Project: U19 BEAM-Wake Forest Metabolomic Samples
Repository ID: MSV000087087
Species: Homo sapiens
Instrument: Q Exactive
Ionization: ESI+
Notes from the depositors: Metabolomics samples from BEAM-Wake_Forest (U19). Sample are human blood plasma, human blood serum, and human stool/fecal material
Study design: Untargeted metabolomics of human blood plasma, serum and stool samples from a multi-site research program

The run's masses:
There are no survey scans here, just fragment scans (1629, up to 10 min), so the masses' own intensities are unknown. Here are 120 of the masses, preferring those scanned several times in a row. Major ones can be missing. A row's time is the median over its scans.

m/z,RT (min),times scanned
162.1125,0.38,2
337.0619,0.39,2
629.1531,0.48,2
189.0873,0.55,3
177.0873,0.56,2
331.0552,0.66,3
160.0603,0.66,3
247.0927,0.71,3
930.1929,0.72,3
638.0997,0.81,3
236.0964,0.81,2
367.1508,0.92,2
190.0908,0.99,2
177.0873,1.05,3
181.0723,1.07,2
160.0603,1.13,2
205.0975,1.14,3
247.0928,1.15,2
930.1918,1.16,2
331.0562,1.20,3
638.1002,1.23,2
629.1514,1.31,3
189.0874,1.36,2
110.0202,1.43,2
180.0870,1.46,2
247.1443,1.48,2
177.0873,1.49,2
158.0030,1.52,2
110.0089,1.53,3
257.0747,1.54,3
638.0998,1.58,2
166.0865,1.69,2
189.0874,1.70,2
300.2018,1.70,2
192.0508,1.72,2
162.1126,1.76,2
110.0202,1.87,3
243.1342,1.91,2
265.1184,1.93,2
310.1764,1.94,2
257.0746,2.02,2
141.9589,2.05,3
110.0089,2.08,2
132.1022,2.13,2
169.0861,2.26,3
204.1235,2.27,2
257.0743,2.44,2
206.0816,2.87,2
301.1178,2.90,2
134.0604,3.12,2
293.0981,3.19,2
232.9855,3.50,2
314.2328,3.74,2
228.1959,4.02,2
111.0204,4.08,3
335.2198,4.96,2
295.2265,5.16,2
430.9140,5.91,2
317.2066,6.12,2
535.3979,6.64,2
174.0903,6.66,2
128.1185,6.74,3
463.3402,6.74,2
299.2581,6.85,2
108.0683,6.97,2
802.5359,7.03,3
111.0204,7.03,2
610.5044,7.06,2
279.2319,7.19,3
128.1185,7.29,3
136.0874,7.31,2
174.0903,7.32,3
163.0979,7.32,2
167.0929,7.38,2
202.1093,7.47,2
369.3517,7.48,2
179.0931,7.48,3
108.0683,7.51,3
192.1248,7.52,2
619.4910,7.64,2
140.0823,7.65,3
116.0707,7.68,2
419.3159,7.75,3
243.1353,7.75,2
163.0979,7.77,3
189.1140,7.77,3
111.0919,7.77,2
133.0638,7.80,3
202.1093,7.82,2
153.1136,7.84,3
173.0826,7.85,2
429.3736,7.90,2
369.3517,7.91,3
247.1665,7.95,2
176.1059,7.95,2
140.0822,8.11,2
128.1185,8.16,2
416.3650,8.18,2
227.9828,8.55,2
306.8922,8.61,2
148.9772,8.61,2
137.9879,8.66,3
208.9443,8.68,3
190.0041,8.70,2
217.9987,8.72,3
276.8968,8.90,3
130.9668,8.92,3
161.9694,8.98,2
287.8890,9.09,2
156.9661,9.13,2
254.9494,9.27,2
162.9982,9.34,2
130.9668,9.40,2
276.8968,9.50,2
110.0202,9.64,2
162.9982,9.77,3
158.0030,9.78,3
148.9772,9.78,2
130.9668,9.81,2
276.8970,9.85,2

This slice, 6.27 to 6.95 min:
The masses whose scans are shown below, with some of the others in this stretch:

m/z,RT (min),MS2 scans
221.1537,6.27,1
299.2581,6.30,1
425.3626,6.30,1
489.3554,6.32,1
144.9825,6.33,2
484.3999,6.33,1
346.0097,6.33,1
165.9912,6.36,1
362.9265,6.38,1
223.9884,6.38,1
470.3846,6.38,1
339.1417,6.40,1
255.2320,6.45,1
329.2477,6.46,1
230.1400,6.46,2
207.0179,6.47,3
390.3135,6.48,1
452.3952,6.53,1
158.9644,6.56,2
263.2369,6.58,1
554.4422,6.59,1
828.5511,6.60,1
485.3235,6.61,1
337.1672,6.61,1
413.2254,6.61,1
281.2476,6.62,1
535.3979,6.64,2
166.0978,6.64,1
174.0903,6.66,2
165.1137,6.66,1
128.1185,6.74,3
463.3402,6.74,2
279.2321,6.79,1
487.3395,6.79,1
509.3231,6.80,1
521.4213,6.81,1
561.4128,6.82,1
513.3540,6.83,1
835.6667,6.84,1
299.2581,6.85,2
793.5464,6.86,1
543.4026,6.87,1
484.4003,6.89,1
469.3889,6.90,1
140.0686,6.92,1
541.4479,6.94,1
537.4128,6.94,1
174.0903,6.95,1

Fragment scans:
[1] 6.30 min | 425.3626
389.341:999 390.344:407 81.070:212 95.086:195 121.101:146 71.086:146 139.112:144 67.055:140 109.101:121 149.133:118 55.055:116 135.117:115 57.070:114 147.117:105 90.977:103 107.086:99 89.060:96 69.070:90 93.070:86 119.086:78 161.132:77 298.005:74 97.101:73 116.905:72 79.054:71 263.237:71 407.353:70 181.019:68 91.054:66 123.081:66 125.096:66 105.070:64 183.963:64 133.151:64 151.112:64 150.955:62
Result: Likely formula C26H48O4 ([M+H]+, ion C26H49O4+). Class: Fatty Acyls.
Peak formulas, by exact mass: 55.055 = C4H7+; 57.070 = C4H9+; 67.055 = C5H7+; 69.070 = C5H9+; 71.086 = C5H11+; 79.054 = C6H7+; 81.070 = C6H9+; 91.054 = C7H7+; 93.070 = C7H9+; 95.086 = C7H11+; 97.101 = C7H13+; 105.070 = C8H9+; 107.086 = C8H11+; 109.101 = C8H13+; 119.086 = C9H11+; 121.101 = C9H13+; 123.081 = C8H11O+; 125.096 = C8H13O+; 135.117 = C10H15+; 139.112 = C9H15O+; 147.117 = C11H15+; 149.133 = C11H17+; 151.112 = C10H15O+; 161.132 = C12H17+; 263.237 = C18H31O+; 389.341 = C26H45O2+ (2 H2O lost); 407.353 = C26H47O3+ (H2O lost)

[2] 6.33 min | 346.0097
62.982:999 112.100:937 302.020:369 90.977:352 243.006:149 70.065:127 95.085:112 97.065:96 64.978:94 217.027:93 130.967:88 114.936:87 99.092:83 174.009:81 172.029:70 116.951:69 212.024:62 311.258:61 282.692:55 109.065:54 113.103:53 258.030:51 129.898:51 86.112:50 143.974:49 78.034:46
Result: Reads as iron adduct ion (FeC10H14N2O8+). This scan alone may not settle the call.

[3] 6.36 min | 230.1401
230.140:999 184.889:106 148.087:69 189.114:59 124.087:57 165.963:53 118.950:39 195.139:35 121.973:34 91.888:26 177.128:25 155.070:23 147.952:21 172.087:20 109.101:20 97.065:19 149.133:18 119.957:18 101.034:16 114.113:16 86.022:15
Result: Best ion formula, uncertain: C12H16N5+. This scan alone may not settle the call.

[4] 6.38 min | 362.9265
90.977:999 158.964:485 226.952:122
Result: Likely salt cluster ion.

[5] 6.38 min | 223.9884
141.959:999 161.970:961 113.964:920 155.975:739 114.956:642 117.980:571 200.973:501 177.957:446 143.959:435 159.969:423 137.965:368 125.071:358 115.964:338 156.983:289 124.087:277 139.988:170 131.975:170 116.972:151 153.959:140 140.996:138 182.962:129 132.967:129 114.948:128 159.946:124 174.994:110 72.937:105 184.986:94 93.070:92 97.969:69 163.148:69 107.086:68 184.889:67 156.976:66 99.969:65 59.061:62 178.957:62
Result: Likely inorganic or metal-containing ion.

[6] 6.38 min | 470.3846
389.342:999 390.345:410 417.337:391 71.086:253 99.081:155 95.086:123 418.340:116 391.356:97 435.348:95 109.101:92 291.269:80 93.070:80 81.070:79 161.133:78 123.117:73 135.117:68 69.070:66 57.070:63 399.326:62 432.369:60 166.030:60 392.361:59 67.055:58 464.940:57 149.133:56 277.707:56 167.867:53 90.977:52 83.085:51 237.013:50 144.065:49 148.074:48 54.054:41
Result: Likely formula C27H48O5 ([M+NH4]+, ion C27H52NO5+).
Peak formulas, by exact mass: 57.070 = C4H9+; 67.055 = C5H7+; 69.070 = C5H9+; 71.086 = C5H11+; 81.070 = C6H9+; 83.085 = C6H11+; 93.070 = C7H9+; 95.086 = C7H11+; 99.081 = C6H11O+; 109.101 = C8H13+; 123.117 = C9H15+; 135.117 = C10H15+; 149.133 = C11H17+; 161.133 = C12H17+; 291.269 = C20H35O+; 389.342 = C26H45O2+; 391.356 = C26H47O2+ (CH5NO3 lost); 399.326 = C27H43O2+; 417.337 = C27H45O3+ (2 H2O + NH3 lost); 432.369 = C24H50NO5+ (C3H2 lost); 435.348 = C27H47O4+ (H2O + NH3 lost)

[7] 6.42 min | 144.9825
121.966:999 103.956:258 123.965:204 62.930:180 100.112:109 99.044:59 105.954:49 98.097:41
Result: Likely inorganic or metal-containing ion.

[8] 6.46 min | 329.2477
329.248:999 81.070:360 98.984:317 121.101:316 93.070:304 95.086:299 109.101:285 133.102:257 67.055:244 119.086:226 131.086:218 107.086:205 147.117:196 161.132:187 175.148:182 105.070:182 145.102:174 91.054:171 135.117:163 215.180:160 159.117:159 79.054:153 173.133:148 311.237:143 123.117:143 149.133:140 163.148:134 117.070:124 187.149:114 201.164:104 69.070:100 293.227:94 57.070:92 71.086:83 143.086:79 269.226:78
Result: Ion formula C22H33O2+; adduct and structure open. Class: Fatty Acyls.
Peak formulas, by exact mass: 57.070 = C4H9+; 67.055 = C5H7+; 69.070 = C5H9+; 71.086 = C5H11+; 79.054 = C6H7+; 81.070 = C6H9+; 91.054 = C7H7+; 93.070 = C7H9+; 95.086 = C7H11+; 105.070 = C8H9+; 107.086 = C8H11+; 109.101 = C8H13+; 117.070 = C9H9+; 119.086 = C9H11+; 121.101 = C9H13+; 123.117 = C9H15+; 131.086 = C10H11+; 133.102 = C10H13+; 135.117 = C10H15+; 143.086 = C11H11+; 145.102 = C11H13+; 147.117 = C11H15+; 149.133 = C11H17+; 159.117 = C12H15+; 161.132 = C12H17+; 163.148 = C12H19+; 173.133 = C13H17+; 175.148 = C13H19+; 187.149 = C14H19+; 201.164 = C15H21+; 215.180 = C16H23+; 269.226 = C20H29+ (C2H4O2 lost); 293.227 = C22H29+ (2 H2O lost); 311.237 = C22H31O+ (H2O lost); 329.248 = C22H33O2+ (precursor)

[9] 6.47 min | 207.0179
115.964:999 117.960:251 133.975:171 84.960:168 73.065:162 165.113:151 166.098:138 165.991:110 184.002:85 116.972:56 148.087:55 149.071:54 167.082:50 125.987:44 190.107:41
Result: Likely inorganic or metal-containing ion. This scan alone may not settle the call.

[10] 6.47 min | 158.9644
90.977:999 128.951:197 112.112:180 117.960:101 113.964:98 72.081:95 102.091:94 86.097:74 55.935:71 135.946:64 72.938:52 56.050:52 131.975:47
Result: Likely salt cluster ion.

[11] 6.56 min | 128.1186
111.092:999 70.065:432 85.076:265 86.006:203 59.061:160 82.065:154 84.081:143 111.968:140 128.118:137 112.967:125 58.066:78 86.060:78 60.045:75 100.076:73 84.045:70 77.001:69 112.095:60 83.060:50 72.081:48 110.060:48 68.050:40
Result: Likely formula C6H13N3 ([M+H]+, ion C6H14N3+).
Peak formulas, by exact mass: 58.066 = C3H8N+ (C3H6N2 lost); 59.061 = C2H7N2+ (C4H7N lost); 68.050 = C4H6N+ (C2H8N2 lost); 70.065 = C4H8N+ (C2H6N2 lost); 72.081 = C4H10N+ (C2H4N2 lost); 82.065 = C5H8N+ (CH6N2 lost); 83.060 = C4H7N2+ (C2H7N lost); 84.081 = C5H10N+ (CH4N2 lost); 85.076 = C4H9N2+ (C2H5N lost); 111.092 = C6H11N2+ (NH3 lost); 128.118 = C6H14N3+ (precursor)

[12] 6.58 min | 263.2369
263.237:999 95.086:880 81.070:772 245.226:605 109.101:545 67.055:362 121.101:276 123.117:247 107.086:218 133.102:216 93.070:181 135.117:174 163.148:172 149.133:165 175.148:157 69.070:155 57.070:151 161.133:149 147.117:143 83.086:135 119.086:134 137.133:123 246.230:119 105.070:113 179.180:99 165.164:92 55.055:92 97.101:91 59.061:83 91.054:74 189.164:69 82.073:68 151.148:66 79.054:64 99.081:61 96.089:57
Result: Ion formula C18H31O+; adduct and structure open. Class: Fatty Acyls.
Peak formulas, by exact mass: 55.055 = C4H7+; 57.070 = C4H9+; 67.055 = C5H7+; 69.070 = C5H9+; 79.054 = C6H7+; 81.070 = C6H9+; 83.086 = C6H11+; 91.054 = C7H7+; 93.070 = C7H9+; 95.086 = C7H11+; 97.101 = C7H13+; 99.081 = C6H11O+; 105.070 = C8H9+; 107.086 = C8H11+; 109.101 = C8H13+; 119.086 = C9H11+; 121.101 = C9H13+; 123.117 = C9H15+; 133.102 = C10H13+; 135.117 = C10H15+; 137.133 = C10H17+; 147.117 = C11H15+; 149.133 = C11H17+; 151.148 = C11H19+; 161.133 = C12H17+; 163.148 = C12H19+; 165.164 = C12H21+ (C6H10O lost); 175.148 = C13H19+ (C5H12O lost); 179.180 = C13H23+ (C5H8O lost); 189.164 = C14H21+ (C4H10O lost); 245.226 = C18H29+ (H2O lost); 263.237 = C18H31O+ (precursor)

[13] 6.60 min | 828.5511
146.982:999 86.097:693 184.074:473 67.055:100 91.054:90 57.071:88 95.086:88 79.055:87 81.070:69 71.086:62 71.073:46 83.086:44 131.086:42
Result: Likely the lipid PC 38:6 (C46H80NO8P, [M+Na]+).
Peak formulas, by exact mass: 57.071 = C4H9+; 67.055 = C5H7+; 71.086 = C5H11+; 79.055 = C6H7+; 81.070 = C6H9+; 83.086 = C6H11+; 86.097 = C5H12N+; 91.054 = C7H7+; 95.086 = C7H11+; 131.086 = C10H11+; 146.982 = C2H5NaO4P+

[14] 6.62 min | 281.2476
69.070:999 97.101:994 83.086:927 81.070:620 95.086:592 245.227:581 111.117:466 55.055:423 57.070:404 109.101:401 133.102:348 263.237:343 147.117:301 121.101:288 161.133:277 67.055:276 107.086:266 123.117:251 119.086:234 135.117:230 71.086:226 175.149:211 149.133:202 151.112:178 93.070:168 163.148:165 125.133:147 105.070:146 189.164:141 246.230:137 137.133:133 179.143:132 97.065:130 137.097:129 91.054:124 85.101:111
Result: Ion formula C18H33O2+; adduct and structure open. Class: Fatty Acyls.
Peak formulas, by exact mass: 55.055 = C4H7+; 57.070 = C4H9+; 67.055 = C5H7+; 69.070 = C5H9+; 71.086 = C5H11+; 81.070 = C6H9+; 83.086 = C6H11+; 85.101 = C6H13+; 91.054 = C7H7+; 93.070 = C7H9+; 95.086 = C7H11+; 97.065 = C6H9O+; 97.101 = C7H13+; 105.070 = C8H9+; 107.086 = C8H11+; 109.101 = C8H13+; 111.117 = C8H15+; 119.086 = C9H11+; 121.101 = C9H13+; 123.117 = C9H15+; 125.133 = C9H17+; 133.102 = C10H13+; 135.117 = C10H15+; 137.097 = C9H13O+; 137.133 = C10H17+; 147.117 = C11H15+; 149.133 = C11H17+; 151.112 = C10H15O+; 163.148 = C12H19+; 179.143 = C12H19O+; 245.227 = C18H29+ (2 H2O lost); 263.237 = C18H31O+ (H2O lost)

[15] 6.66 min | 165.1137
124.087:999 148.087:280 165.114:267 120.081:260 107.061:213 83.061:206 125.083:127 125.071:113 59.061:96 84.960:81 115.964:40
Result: Ion formula C8H13N4+; adduct and structure open.
Peak formulas, by exact mass: 59.061 = C2H7N2+; 83.061 = C4H7N2+ (C4H6N2 lost); 107.061 = C6H7N2+ (C2H6N2 lost); 124.087 = C6H10N3+ (C2H3N lost); 125.083 = C5H9N4+ (C3H4 lost); 148.087 = C8H10N3+ (NH3 lost); 165.114 = C8H13N4+ (precursor)

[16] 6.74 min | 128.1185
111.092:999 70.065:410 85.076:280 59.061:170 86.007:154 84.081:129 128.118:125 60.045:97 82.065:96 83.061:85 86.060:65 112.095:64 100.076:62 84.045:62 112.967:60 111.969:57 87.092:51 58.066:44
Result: Ion formula C6H14N3+; adduct and structure open.
Peak formulas, by exact mass: 58.066 = C3H8N+ (C3H6N2 lost); 59.061 = C2H7N2+ (C4H7N lost); 70.065 = C4H8N+ (C2H6N2 lost); 82.065 = C5H8N+ (CH6N2 lost); 83.061 = C4H7N2+ (C2H7N lost); 84.081 = C5H10N+ (CH4N2 lost); 85.076 = C4H9N2+ (C2H5N lost); 87.092 = C4H11N2+ (C2H3N lost); 111.092 = C6H11N2+ (NH3 lost); 128.118 = C6H14N3+ (precursor)
Candidates for C6H13N3 [M+H]+, with the chance of each: 2-(2-methyl-4,5-dihydroimidazol-1-yl)ethanamine, CC1=NCCN1CCN 10%; not listed 90%

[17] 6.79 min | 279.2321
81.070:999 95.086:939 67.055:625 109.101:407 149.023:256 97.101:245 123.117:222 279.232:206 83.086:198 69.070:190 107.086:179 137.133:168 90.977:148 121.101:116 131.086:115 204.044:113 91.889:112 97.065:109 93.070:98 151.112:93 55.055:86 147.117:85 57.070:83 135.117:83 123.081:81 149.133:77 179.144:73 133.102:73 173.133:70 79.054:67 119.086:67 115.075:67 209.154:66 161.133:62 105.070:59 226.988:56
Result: Ion formula C18H31O2+; adduct and structure open. Class: Fatty Acyls.
Peak formulas, by exact mass: 55.055 = C4H7+; 57.070 = C4H9+; 67.055 = C5H7+; 69.070 = C5H9+; 79.054 = C6H7+; 81.070 = C6H9+; 83.086 = C6H11+; 93.070 = C7H9+; 95.086 = C7H11+; 97.065 = C6H9O+; 97.101 = C7H13+; 105.070 = C8H9+; 107.086 = C8H11+; 109.101 = C8H13+; 115.075 = C6H11O2+; 119.086 = C9H11+; 121.101 = C9H13+; 123.081 = C8H11O+; 123.117 = C9H15+; 131.086 = C10H11+; 133.102 = C10H13+; 135.117 = C10H15+; 137.133 = C10H17+; 147.117 = C11H15+; 149.133 = C11H17+; 151.112 = C10H15O+; 161.133 = C12H17+; 179.144 = C12H19O+; 209.154 = C13H21O2+ (C5H10 lost); 279.232 = C18H31O2+ (precursor)

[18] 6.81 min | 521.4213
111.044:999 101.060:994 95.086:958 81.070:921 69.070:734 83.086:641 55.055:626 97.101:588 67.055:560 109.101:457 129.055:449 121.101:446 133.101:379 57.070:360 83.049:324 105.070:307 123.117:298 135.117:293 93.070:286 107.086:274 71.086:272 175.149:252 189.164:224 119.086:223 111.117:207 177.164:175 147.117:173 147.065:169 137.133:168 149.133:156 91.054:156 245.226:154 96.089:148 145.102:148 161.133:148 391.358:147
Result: Formula only (level 4): C32H56O5, [M+H]+.
Peak formulas, by exact mass: 55.055 = C4H7+; 57.070 = C4H9+; 67.055 = C5H7+; 69.070 = C5H9+; 71.086 = C5H11+; 81.070 = C6H9+; 83.049 = C5H7O+; 83.086 = C6H11+; 91.054 = C7H7+; 93.070 = C7H9+; 95.086 = C7H11+; 97.101 = C7H13+; 101.060 = C5H9O2+; 105.070 = C8H9+; 107.086 = C8H11+; 109.101 = C8H13+; 111.044 = C6H7O2+; 111.117 = C8H15+; 119.086 = C9H11+; 121.101 = C9H13+; 123.117 = C9H15+; 129.055 = C6H9O3+; 133.101 = C10H13+; 135.117 = C10H15+; 137.133 = C10H17+; 145.102 = C11H13+; 147.065 = C6H11O4+; 147.117 = C11H15+; 149.133 = C11H17+; 161.133 = C12H17+; 175.149 = C13H19+; 177.164 = C13H21+; 189.164 = C14H21+; 245.226 = C18H29+; 391.358 = C26H47O2+

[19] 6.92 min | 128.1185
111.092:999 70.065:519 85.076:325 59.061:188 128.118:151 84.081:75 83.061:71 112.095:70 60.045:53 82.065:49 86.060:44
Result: Ion formula C6H14N3+; adduct and structure open.
Peak formulas, by exact mass: 59.061 = C2H7N2+ (C4H7N lost); 70.065 = C4H8N+ (C2H6N2 lost); 82.065 = C5H8N+ (CH6N2 lost); 83.061 = C4H7N2+ (C2H7N lost); 84.081 = C5H10N+ (CH4N2 lost); 85.076 = C4H9N2+ (C2H5N lost); 111.092 = C6H11N2+ (NH3 lost); 128.118 = C6H14N3+ (precursor)
Candidates for C6H13N3 [M+H]+, with the chance of each: 2-(2-methyl-4,5-dihydroimidazol-1-yl)ethanamine, CC1=NCCN1CCN 10%; not listed 90%

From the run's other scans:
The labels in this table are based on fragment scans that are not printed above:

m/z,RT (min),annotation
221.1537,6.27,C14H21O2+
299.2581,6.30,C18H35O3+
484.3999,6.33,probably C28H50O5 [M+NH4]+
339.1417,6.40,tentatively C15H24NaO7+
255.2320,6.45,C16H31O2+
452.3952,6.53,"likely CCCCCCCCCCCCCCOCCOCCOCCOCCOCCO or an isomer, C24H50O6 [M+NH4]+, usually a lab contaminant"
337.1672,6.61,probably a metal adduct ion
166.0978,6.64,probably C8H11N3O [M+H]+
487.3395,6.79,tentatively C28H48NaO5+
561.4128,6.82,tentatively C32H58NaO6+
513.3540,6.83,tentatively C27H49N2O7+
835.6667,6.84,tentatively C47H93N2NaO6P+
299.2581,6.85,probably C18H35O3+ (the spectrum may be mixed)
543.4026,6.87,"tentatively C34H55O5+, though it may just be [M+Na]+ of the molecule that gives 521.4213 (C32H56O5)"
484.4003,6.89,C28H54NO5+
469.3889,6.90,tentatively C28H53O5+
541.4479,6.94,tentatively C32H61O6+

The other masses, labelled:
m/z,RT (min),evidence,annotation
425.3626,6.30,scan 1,probably C26H48O4 [M+H]+
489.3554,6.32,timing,probably [M+Na]+ of the molecule that gives 484.3999 (C28H50O5)
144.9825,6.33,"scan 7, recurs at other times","probably an inorganic or metal-containing ion (perhaps background, or a peak's tail)"
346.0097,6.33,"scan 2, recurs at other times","probably an iron adduct ion (perhaps background, or a peak's tail)"
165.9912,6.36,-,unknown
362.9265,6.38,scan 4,probably a salt cluster ion
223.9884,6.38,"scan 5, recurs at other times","probably an inorganic or metal-containing ion (perhaps background, or a peak's tail)"
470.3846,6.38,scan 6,probably C27H48O5 [M+NH4]+
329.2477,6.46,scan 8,C22H33O2+
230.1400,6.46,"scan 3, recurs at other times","tentatively C12H16N5+ (perhaps background, or a peak's tail)"
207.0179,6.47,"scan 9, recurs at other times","probably an inorganic or metal-containing ion (perhaps background, or a peak's tail)"
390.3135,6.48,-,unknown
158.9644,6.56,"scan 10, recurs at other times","probably a salt cluster ion (perhaps background, or a peak's tail)"
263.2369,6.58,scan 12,C18H31O+
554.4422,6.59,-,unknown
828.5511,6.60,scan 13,"likely PC 38:6, C46H80NO8P [M+Na]+"
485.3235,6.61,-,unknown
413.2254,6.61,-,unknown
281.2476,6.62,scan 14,C18H33O2+
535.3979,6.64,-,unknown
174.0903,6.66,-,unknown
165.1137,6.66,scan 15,C8H13N4+
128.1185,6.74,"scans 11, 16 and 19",probably C6H13N3 [M+H]+
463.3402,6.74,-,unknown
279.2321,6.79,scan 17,C18H31O2+
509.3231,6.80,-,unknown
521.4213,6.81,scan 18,probably C32H56O5 [M+H]+
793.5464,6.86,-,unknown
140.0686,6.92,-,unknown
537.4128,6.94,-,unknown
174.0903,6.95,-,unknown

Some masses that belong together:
- At 6.33 min, 2 masses probably come from one molecule, C28H50O5: 484.3999 [M+NH4]+ and 489.3554 [M+Na]+.